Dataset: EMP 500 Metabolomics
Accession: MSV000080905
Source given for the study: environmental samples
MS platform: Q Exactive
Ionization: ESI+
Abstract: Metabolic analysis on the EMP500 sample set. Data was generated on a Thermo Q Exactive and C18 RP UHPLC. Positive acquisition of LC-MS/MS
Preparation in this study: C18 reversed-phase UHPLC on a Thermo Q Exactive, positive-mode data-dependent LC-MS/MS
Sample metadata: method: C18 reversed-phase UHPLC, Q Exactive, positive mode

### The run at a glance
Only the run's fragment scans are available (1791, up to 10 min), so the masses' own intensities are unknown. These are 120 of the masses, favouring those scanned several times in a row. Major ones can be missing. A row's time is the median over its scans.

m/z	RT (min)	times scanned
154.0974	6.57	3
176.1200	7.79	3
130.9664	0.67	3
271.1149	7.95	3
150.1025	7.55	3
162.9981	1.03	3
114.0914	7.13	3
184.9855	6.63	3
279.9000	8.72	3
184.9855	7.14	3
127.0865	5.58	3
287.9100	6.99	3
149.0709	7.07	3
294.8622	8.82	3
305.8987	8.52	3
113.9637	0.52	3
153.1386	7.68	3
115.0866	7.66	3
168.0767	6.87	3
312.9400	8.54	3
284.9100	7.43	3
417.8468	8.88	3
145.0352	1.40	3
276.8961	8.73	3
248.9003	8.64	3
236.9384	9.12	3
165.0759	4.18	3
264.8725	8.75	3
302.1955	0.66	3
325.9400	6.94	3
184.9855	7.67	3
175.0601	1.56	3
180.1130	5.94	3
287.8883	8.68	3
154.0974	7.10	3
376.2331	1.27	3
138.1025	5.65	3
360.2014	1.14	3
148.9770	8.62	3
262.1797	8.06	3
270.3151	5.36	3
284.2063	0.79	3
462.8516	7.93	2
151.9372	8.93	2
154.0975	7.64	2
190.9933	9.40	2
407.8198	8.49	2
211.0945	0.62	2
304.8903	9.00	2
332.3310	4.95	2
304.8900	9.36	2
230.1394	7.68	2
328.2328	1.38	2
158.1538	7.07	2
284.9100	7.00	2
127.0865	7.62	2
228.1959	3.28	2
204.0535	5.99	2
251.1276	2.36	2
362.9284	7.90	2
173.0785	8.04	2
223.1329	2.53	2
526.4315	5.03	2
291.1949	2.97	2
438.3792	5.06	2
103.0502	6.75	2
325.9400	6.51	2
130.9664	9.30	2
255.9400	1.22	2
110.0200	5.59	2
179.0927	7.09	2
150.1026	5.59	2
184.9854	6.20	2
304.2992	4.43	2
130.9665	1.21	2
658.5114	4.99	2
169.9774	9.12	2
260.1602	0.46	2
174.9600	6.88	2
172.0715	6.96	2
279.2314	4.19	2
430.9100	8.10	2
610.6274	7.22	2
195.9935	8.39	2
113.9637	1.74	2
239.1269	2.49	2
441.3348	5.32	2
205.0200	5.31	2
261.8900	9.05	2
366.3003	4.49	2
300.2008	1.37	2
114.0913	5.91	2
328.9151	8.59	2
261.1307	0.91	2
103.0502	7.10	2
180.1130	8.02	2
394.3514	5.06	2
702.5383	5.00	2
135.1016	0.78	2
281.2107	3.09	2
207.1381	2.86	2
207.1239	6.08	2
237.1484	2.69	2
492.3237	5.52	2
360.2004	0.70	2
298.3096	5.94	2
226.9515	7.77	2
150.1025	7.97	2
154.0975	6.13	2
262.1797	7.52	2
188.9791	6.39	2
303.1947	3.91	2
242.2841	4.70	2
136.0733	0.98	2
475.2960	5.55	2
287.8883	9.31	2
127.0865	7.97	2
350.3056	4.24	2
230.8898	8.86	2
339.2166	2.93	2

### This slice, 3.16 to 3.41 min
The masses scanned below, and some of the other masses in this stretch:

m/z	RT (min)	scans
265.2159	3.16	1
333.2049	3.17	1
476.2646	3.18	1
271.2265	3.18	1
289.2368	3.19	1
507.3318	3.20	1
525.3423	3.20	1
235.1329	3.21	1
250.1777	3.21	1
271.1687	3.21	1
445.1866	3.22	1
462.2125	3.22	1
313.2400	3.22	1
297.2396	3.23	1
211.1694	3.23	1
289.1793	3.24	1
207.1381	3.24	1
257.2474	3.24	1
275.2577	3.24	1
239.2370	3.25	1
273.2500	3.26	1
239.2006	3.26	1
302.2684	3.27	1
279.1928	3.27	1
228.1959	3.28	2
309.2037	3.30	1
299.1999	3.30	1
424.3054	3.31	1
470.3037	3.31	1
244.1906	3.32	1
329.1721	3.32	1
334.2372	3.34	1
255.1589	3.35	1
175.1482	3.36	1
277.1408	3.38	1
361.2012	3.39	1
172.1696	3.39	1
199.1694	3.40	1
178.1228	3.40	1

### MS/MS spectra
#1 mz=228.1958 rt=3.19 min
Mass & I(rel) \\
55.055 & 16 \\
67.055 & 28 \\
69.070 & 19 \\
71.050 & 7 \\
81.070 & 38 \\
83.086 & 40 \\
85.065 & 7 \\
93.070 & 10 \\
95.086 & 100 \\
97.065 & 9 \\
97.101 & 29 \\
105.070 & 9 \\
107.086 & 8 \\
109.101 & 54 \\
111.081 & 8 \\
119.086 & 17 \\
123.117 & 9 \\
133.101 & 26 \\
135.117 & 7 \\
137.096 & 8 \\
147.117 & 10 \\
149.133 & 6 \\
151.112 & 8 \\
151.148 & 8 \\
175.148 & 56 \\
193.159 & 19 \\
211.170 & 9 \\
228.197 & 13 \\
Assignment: Composition C13H26NO2+; not identified further. Estimated probability 1.00. Likely class: Fatty Acyls.
Annotated peaks:
  55.055 = C4H7+
  67.055 = C5H7+
  69.070 = C5H9+
  71.050 = C4H7O+
  81.070 = C6H9+
  83.086 = C6H11+
  85.065 = C5H9O+
  93.070 = C7H9+
  95.086 = C7H11+
  97.065 = C6H9O+
  97.101 = C7H13+
  105.070 = C8H9+
  107.086 = C8H11+
  109.101 = C8H13+
  111.081 = C7H11O+
  119.086 = C9H11+
  123.117 = C9H15+
  133.101 = C10H13+
  135.117 = C10H15+
  147.117 = C11H15+
  149.133 = C11H17+
  151.112 = C10H15O+
  151.148 = C11H19+
  175.148 = C13H19+
  193.159 = C13H21O+
  211.170 = C13H23O2+
  228.197 = C13H26NO2+ precursor

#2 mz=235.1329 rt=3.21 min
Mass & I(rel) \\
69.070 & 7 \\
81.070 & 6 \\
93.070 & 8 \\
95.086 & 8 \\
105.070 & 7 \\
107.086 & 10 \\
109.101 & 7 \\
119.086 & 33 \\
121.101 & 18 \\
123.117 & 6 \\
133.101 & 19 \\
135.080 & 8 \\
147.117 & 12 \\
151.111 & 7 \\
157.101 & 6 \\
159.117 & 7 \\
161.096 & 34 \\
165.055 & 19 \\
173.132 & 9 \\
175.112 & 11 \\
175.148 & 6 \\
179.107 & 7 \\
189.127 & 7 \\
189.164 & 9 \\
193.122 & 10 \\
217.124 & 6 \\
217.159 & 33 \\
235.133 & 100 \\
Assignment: Composition C14H19O3+; not identified further. Estimated probability 1.00.
Annotated peaks:
  69.070 = C5H9+
  81.070 = C6H9+
  93.070 = C7H9+
  95.086 = C7H11+
  105.070 = C8H9+
  107.086 = C8H11+
  109.101 = C8H13+
  119.086 = C9H11+
  121.101 = C9H13+
  123.117 = C9H15+
  133.101 = C10H13+
  135.080 = C9H11O+
  147.117 = C11H15+
  151.111 = C10H15O+
  157.101 = C12H13+
  159.117 = C12H15+
  161.096 = C11H13O+
  165.055 = C9H9O3+
  173.132 = C13H17+
  175.112 = C12H15O+
  179.107 = C11H15O2+
  189.127 = C13H17O+
  193.122 = C12H17O2+
  235.133 = C14H19O3+ precursor

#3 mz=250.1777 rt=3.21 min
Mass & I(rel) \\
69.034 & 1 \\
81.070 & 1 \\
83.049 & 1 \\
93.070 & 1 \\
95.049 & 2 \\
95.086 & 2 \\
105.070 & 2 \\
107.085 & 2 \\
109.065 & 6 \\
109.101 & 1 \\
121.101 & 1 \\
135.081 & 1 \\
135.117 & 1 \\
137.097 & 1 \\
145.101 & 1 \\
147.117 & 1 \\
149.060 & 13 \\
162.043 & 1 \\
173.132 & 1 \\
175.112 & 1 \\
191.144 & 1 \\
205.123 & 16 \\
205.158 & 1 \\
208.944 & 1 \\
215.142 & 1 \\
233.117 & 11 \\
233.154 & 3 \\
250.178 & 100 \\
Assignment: Composition C13H25NNaO2+; not identified further. Another ion of the same compound would help confirm this.

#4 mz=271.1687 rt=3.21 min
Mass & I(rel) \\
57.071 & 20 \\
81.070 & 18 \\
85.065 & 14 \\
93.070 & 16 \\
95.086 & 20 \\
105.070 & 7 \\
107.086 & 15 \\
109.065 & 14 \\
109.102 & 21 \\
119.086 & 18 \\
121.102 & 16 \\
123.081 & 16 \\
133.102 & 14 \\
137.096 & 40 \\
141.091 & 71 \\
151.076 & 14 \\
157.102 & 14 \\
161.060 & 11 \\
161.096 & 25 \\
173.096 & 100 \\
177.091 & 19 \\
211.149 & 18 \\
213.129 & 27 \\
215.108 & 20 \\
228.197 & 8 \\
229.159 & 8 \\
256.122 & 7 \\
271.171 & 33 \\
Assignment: Composition C18H23O2+; not identified further. Estimated probability 1.00.
Annotated peaks:
  57.071 = C4H9+
  81.070 = C6H9+
  85.065 = C5H9O+
  93.070 = C7H9+
  95.086 = C7H11+
  105.070 = C8H9+
  107.086 = C8H11+
  109.065 = C7H9O+
  109.102 = C8H13+
  119.086 = C9H11+
  121.102 = C9H13+
  123.081 = C8H11O+
  133.102 = C10H13+
  137.096 = C9H13O+
  141.091 = C8H13O2+
  151.076 = C9H11O2+
  157.102 = C12H13+
  161.060 = C10H9O2+
  161.096 = C11H13O+
  173.096 = C12H13O+
  177.091 = C11H13O2+
  229.159 = C16H21O+
  271.171 = C18H23O2+ precursor

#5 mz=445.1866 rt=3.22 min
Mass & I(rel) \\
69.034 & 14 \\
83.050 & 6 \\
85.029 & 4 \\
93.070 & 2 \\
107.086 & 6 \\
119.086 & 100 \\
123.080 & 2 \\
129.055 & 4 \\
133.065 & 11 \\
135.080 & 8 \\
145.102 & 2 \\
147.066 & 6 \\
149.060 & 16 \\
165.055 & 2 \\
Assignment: Likely formula C24H28O8 ([M+H]+, ion C24H29O8+). Estimated probability 0.75.
Annotated peaks:
  69.034 = C4H5O+
  83.050 = C5H7O+
  85.029 = C4H5O2+
  107.086 = C8H11+
  119.086 = C9H11+
  129.055 = C6H9O3+
  133.065 = C9H9O+
  135.080 = C9H11O+
  147.066 = C6H11O4+
  149.060 = C9H9O2+

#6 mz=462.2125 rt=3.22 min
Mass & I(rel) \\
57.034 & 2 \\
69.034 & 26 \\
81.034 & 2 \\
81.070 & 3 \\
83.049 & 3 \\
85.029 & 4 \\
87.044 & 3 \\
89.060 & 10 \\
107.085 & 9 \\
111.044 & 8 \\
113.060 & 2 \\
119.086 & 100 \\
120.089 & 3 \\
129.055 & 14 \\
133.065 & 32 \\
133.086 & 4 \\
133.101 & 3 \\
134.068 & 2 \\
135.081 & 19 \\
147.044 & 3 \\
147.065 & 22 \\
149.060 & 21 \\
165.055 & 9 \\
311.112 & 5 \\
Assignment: Appears at about the same time as scan 5, and together they fit one molecule, C24H28O8, as [M+H]+ there and [M+NH4]+ here. So this ion is probably C24H32NO8+.
Annotated peaks:
  69.034 = C4H5O+
  85.029 = C4H5O2+
  89.060 = C4H9O2+
  107.085 = C8H11+
  111.044 = C6H7O2+
  119.086 = C9H11+
  129.055 = C6H9O3+
  133.065 = C9H9O+
  135.081 = C9H11O+
  147.065 = C6H11O4+
  149.060 = C9H9O2+
  165.055 = C9H9O3+
  311.112 = C15H19O7+

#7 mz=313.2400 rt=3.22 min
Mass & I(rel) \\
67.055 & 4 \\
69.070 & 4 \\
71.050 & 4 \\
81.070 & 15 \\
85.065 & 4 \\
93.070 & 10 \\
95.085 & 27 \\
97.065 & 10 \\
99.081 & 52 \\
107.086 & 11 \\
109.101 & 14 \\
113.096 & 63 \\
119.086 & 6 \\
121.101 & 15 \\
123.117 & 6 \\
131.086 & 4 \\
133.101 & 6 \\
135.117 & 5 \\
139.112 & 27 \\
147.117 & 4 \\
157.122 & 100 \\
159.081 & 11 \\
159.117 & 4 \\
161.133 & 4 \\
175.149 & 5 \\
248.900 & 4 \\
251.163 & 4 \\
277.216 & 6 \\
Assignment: Possibly a dimer of the ion at 157.122. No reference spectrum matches. No confident formula. Low-mass fragments fit 123.117 C9H15+, 121.101 C9H13+, 113.096 C7H13O+, 109.101 C8H13+, 107.086 C8H11+, 99.081 C6H11O+, 97.065 C6H9O+, 95.085 C7H11+, 93.070 C7H9+, 81.070 C6H9+.

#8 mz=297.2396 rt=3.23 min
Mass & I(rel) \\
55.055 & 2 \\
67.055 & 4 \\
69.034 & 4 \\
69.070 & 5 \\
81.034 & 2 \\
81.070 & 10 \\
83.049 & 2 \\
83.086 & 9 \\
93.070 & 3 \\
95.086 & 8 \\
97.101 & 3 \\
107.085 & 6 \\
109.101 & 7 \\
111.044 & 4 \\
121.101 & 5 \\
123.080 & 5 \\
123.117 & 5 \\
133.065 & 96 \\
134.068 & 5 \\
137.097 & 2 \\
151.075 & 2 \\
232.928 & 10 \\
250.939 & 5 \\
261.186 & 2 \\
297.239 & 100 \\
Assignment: Composition C16H34NaO3+; not identified further. Another ion of the same compound would help confirm this.

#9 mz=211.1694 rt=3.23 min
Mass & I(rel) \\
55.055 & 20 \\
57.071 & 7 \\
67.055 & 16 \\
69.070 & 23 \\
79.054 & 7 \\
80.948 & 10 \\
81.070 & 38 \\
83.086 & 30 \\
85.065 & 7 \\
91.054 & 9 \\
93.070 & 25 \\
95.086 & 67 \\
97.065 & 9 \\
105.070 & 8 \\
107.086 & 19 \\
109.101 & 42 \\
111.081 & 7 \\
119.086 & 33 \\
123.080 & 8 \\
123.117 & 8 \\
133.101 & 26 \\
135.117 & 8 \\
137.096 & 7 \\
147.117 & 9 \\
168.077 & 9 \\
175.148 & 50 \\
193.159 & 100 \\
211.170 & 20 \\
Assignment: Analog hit: 12-Hydroxy lauric acid | O=C(O)CCCCCCCCCCCO | [M+H-H2O]+ | delta +12.0000 | +C. 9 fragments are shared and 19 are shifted. Ion formula C13H23O2+. The formula is firmer than the structure.
Annotated peaks:
  55.055 = C4H7+
  57.071 = C4H9+
  67.055 = C5H7+
  69.070 = C5H9+
  79.054 = C6H7+
  81.070 = C6H9+
  83.086 = C6H11+
  85.065 = C5H9O+
  91.054 = C7H7+
  93.070 = C7H9+
  95.086 = C7H11+
  97.065 = C6H9O+
  105.070 = C8H9+
  107.086 = C8H11+
  109.101 = C8H13+
  111.081 = C7H11O+
  123.080 = C8H11O+
  123.117 = C9H15+
  133.101 = C10H13+
  135.117 = C10H15+
  137.096 = C9H13O+
  147.117 = C11H15+
  175.148 = C13H19+
  193.159 = C13H21O+
  211.170 = C13H23O2+ precursor

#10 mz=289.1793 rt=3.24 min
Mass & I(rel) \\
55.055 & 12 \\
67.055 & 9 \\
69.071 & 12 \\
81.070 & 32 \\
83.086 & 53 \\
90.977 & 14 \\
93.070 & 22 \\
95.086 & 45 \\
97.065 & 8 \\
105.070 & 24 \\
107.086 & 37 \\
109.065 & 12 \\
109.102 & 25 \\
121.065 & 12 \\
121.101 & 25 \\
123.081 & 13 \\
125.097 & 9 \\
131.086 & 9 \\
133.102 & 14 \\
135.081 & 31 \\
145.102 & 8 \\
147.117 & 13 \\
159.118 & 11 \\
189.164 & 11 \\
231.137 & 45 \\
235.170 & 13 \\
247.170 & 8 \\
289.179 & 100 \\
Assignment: Best ion formula, uncertain: C18H25O3+. Estimated probability 0.63.
Annotated peaks:
  55.055 = C4H7+
  67.055 = C5H7+
  69.071 = C5H9+
  81.070 = C6H9+
  83.086 = C6H11+
  93.070 = C7H9+
  95.086 = C7H11+
  97.065 = C6H9O+
  105.070 = C8H9+
  107.086 = C8H11+
  109.065 = C7H9O+
  109.102 = C8H13+
  121.065 = C8H9O+
  121.101 = C9H13+
  123.081 = C8H11O+
  125.097 = C8H13O+
  131.086 = C10H11+
  133.102 = C10H13+
  135.081 = C9H11O+
  145.102 = C11H13+
  147.117 = C11H15+
  159.118 = C12H15+
  189.164 = C14H21+
  231.137 = C15H19O2+
  235.170 = C15H23O2+
  247.170 = C16H23O2+
  289.179 = C18H25O3+ precursor

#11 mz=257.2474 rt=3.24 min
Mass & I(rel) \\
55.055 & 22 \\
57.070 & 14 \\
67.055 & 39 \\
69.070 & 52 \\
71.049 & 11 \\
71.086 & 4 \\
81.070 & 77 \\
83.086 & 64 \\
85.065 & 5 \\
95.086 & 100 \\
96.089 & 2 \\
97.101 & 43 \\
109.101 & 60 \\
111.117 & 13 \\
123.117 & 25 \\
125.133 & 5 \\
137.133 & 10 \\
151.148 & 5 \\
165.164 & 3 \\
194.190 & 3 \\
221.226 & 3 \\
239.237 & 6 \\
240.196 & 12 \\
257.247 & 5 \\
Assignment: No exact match. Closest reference: FA 16:1 ([M+H]+ 255.2319), shifted by +2.0157 (+H2). 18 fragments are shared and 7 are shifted. That gives C16H32O2 ([M+H]+). Reads as two more hydrogens (a reduced form). The scaffold is a hypothesis.
Annotated peaks:
  55.055 = C4H7+
  57.070 = C4H9+
  67.055 = C5H7+
  69.070 = C5H9+
  71.049 = C4H7O+
  71.086 = C5H11+
  81.070 = C6H9+
  83.086 = C6H11+
  85.065 = C5H9O+
  95.086 = C7H11+
  97.101 = C7H13+
  109.101 = C8H13+
  111.117 = C8H15+
  123.117 = C9H15+
  125.133 = C9H17+
  137.133 = C10H17+
  239.237 = C16H31O+
  257.247 = C16H33O2+ precursor

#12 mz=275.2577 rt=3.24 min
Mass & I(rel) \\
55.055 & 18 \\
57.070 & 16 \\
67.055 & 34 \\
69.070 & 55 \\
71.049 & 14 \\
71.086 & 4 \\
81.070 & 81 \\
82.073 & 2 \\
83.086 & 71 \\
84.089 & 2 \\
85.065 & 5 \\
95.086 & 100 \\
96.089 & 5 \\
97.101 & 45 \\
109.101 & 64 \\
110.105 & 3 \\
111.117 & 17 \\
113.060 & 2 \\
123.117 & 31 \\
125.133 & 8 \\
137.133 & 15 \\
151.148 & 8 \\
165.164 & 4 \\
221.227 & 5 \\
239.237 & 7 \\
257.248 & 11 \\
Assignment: Likely formula C16H34O3 ([M+H]+, ion C16H35O3+). Estimated probability 0.95.
Annotated peaks:
  55.055 = C4H7+
  57.070 = C4H9+
  67.055 = C5H7+
  69.070 = C5H9+
  71.049 = C4H7O+
  81.070 = C6H9+
  83.086 = C6H11+
  85.065 = C5H9O+
  95.086 = C7H11+
  97.101 = C7H13+
  109.101 = C8H13+
  111.117 = C8H15+
  123.117 = C9H15+
  125.133 = C9H17+
  137.133 = C10H17+
  151.148 = C11H19+
  221.227 = C16H29+
  239.237 = C16H31O+
  257.248 = C16H33O2+

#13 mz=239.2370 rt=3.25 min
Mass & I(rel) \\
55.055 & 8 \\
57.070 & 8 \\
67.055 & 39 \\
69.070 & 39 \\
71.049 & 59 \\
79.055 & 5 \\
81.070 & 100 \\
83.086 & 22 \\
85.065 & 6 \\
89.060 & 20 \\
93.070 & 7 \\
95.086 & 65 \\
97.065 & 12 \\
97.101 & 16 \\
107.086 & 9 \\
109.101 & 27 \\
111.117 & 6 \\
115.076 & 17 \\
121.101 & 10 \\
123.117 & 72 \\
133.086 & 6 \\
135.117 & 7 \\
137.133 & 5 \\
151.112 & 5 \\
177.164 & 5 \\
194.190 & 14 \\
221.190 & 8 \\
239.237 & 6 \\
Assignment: Comes out with scan 11, and together they fit one molecule, C16H32O2, as [M+H]+ there and [M+H-H2O]+ here. The ion is then C16H31O+.
Annotated peaks:
  55.055 = C4H7+
  57.070 = C4H9+
  67.055 = C5H7+
  69.070 = C5H9+
  71.049 = C4H7O+
  79.055 = C6H7+
  81.070 = C6H9+
  83.086 = C6H11+
  85.065 = C5H9O+
  93.070 = C7H9+
  95.086 = C7H11+
  97.065 = C6H9O+
  97.101 = C7H13+
  107.086 = C8H11+
  109.101 = C8H13+
  111.117 = C8H15+
  121.101 = C9H13+
  123.117 = C9H15+
  137.133 = C10H17+
  177.164 = C13H21+
  239.237 = C16H31O+ precursor

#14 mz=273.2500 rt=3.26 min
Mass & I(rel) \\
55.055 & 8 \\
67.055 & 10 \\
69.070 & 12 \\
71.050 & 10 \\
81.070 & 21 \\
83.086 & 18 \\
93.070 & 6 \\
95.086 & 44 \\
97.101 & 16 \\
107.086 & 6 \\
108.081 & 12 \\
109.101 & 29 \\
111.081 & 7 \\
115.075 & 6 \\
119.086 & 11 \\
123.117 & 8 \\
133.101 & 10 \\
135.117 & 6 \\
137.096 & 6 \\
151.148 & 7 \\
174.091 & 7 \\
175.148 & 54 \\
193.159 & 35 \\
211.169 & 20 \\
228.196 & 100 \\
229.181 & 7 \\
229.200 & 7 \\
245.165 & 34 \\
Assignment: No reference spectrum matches. No confident formula. Low-mass fragments fit 71.050 C4H7O+, 69.070 C5H9+, 67.055 C5H7+, 55.055 C4H7+.

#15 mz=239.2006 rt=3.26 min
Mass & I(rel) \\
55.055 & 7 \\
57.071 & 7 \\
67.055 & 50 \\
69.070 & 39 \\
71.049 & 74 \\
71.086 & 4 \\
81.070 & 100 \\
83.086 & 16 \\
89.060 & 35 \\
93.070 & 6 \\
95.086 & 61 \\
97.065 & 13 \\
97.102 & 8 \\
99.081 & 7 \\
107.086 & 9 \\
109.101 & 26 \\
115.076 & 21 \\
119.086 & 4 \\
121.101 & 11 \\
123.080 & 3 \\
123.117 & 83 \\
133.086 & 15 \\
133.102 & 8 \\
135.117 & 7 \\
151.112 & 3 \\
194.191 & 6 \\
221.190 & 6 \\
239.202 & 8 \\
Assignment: Composition C15H27O2+; not identified further. Estimated probability 1.00.
Annotated peaks:
  55.055 = C4H7+
  57.071 = C4H9+
  67.055 = C5H7+
  69.070 = C5H9+
  71.049 = C4H7O+
  81.070 = C6H9+
  83.086 = C6H11+
  93.070 = C7H9+
  95.086 = C7H11+
  97.065 = C6H9O+
  97.102 = C7H13+
  99.081 = C6H11O+
  107.086 = C8H11+
  109.101 = C8H13+
  115.076 = C6H11O2+
  121.101 = C9H13+
  123.117 = C9H15+
  135.117 = C10H15+
  221.190 = C15H25O+
  239.202 = C15H27O2+ precursor

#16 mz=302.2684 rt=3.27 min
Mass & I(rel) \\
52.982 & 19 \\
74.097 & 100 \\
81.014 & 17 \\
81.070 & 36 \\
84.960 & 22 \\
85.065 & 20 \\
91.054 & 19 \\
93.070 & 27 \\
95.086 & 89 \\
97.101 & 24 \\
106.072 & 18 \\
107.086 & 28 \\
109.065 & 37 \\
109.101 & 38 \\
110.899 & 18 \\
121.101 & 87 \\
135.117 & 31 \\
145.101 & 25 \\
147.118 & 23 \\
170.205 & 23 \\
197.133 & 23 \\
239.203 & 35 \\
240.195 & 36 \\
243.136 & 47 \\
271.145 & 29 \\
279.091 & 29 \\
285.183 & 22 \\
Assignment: Best ion formula, uncertain: C17H36NO3+. This scan alone may not settle the call. Estimated probability 0.87.
Annotated peaks:
  74.097 = C4H12N+
  81.070 = C6H9+
  85.065 = C5H9O+
  91.054 = C7H7+
  93.070 = C7H9+
  95.086 = C7H11+
  97.101 = C7H13+
  107.086 = C8H11+
  109.065 = C7H9O+
  109.101 = C8H13+
  121.101 = C9H13+
  135.117 = C10H15+
  145.101 = C11H13+
  147.118 = C11H15+
  240.195 = C14H26NO2+

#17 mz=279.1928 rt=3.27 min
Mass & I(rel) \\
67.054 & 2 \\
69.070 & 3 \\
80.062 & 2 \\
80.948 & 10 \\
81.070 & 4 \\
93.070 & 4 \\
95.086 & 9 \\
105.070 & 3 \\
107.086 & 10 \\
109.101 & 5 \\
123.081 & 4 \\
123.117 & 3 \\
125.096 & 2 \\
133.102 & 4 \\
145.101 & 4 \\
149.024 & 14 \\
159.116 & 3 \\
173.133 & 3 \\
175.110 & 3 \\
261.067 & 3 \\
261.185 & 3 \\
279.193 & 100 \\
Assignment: Composition C15H28NaO3+; not identified further. Another ion of the same compound would help confirm this. Estimated probability 0.91.
Annotated peaks:
  67.054 = C5H7+
  69.070 = C5H9+
  81.070 = C6H9+
  93.070 = C7H9+
  95.086 = C7H11+
  105.070 = C8H9+
  107.086 = C8H11+
  109.101 = C8H13+
  123.081 = C8H11O+
  123.117 = C9H15+
  125.096 = C8H13O+
  133.102 = C10H13+
  145.101 = C11H13+
  159.116 = C12H15+
  173.133 = C13H17+
  175.110 = C10H16NaO+
  279.193 = C15H28NaO3+ precursor

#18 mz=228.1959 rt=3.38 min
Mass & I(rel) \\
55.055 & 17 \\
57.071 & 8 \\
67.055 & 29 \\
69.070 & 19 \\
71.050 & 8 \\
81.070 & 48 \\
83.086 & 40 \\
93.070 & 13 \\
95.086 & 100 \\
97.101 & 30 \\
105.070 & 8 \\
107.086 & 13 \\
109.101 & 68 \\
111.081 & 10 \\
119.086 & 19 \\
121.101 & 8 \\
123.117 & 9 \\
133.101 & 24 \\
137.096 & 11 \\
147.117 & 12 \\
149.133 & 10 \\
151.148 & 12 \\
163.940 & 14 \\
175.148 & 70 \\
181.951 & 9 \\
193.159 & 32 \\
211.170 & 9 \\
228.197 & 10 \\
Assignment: Composition C13H26NO2+; not identified further. Estimated probability 1.00. Likely class: Fatty Acyls.
Annotated peaks:
  55.055 = C4H7+
  57.071 = C4H9+
  67.055 = C5H7+
  69.070 = C5H9+
  71.050 = C4H7O+
  81.070 = C6H9+
  83.086 = C6H11+
  93.070 = C7H9+
  95.086 = C7H11+
  97.101 = C7H13+
  105.070 = C8H9+
  107.086 = C8H11+
  109.101 = C8H13+
  111.081 = C7H11O+
  119.086 = C9H11+
  121.101 = C9H13+
  123.117 = C9H15+
  133.101 = C10H13+
  147.117 = C11H15+
  149.133 = C11H17+
  151.148 = C11H19+
  175.148 = C13H19+
  193.159 = C13H21O+
  211.170 = C13H23O2+
  228.197 = C13H26NO2+ precursor

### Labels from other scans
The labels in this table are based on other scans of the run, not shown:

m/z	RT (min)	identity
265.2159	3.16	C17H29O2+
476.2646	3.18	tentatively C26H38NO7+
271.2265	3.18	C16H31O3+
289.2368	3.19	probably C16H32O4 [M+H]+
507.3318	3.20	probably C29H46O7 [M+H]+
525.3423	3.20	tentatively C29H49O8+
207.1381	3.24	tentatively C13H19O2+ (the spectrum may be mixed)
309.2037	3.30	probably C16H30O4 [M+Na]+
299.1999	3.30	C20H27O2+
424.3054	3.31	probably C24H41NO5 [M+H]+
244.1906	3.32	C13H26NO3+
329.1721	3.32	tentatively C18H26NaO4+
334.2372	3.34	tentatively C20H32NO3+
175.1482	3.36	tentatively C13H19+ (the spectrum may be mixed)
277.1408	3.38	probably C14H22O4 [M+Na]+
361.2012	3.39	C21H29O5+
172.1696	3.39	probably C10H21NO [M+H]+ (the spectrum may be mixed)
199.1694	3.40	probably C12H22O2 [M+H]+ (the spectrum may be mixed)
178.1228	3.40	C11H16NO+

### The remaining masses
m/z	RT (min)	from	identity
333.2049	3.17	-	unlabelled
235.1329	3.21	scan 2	C14H19O3+
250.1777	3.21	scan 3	probably C13H25NNaO2+
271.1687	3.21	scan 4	C18H23O2+
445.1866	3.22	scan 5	probably C24H28O8 [M+H]+
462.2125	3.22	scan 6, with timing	probably [M+NH4]+ of the molecule that gives 445.1866 (C24H28O8)
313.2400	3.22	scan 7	unlabelled
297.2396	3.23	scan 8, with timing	probably [M+Na]+ of the molecule that gives 275.2577 (C16H34O3)
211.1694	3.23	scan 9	C13H23O2+
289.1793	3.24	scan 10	tentatively C18H25O3+
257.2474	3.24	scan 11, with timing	probably [M+H-H2O]+ of the molecule that gives 275.2577 (C16H34O3)
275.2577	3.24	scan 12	probably C16H34O3 [M+H]+
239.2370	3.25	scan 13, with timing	probably [M+H-2H2O]+ of the molecule that gives 275.2577 (C16H34O3)
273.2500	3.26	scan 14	unlabelled
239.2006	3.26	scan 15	C15H27O2+
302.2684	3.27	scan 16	tentatively C17H36NO3+
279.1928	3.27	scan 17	probably C15H28NaO3+
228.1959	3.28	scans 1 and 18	C13H26NO2+
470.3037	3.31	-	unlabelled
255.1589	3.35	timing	probably [M+H]+ of the molecule that gives 277.1408 (C14H22O4)

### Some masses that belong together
- At 3.22 min, 2 masses probably come from one molecule, C24H28O8: 445.1866 [M+H]+ and 462.2125 [M+NH4]+.
- At 3.24 min, 4 masses probably come from one molecule, C16H34O3: 275.2577 [M+H]+, 297.2396 [M+Na]+, 257.2474 [M+H-H2O]+ and 239.2370 [M+H-2H2O]+.
- At 3.38 min, 2 masses probably come from one molecule, C14H22O4: 277.1408 [M+Na]+ and 255.1589 [M+H]+.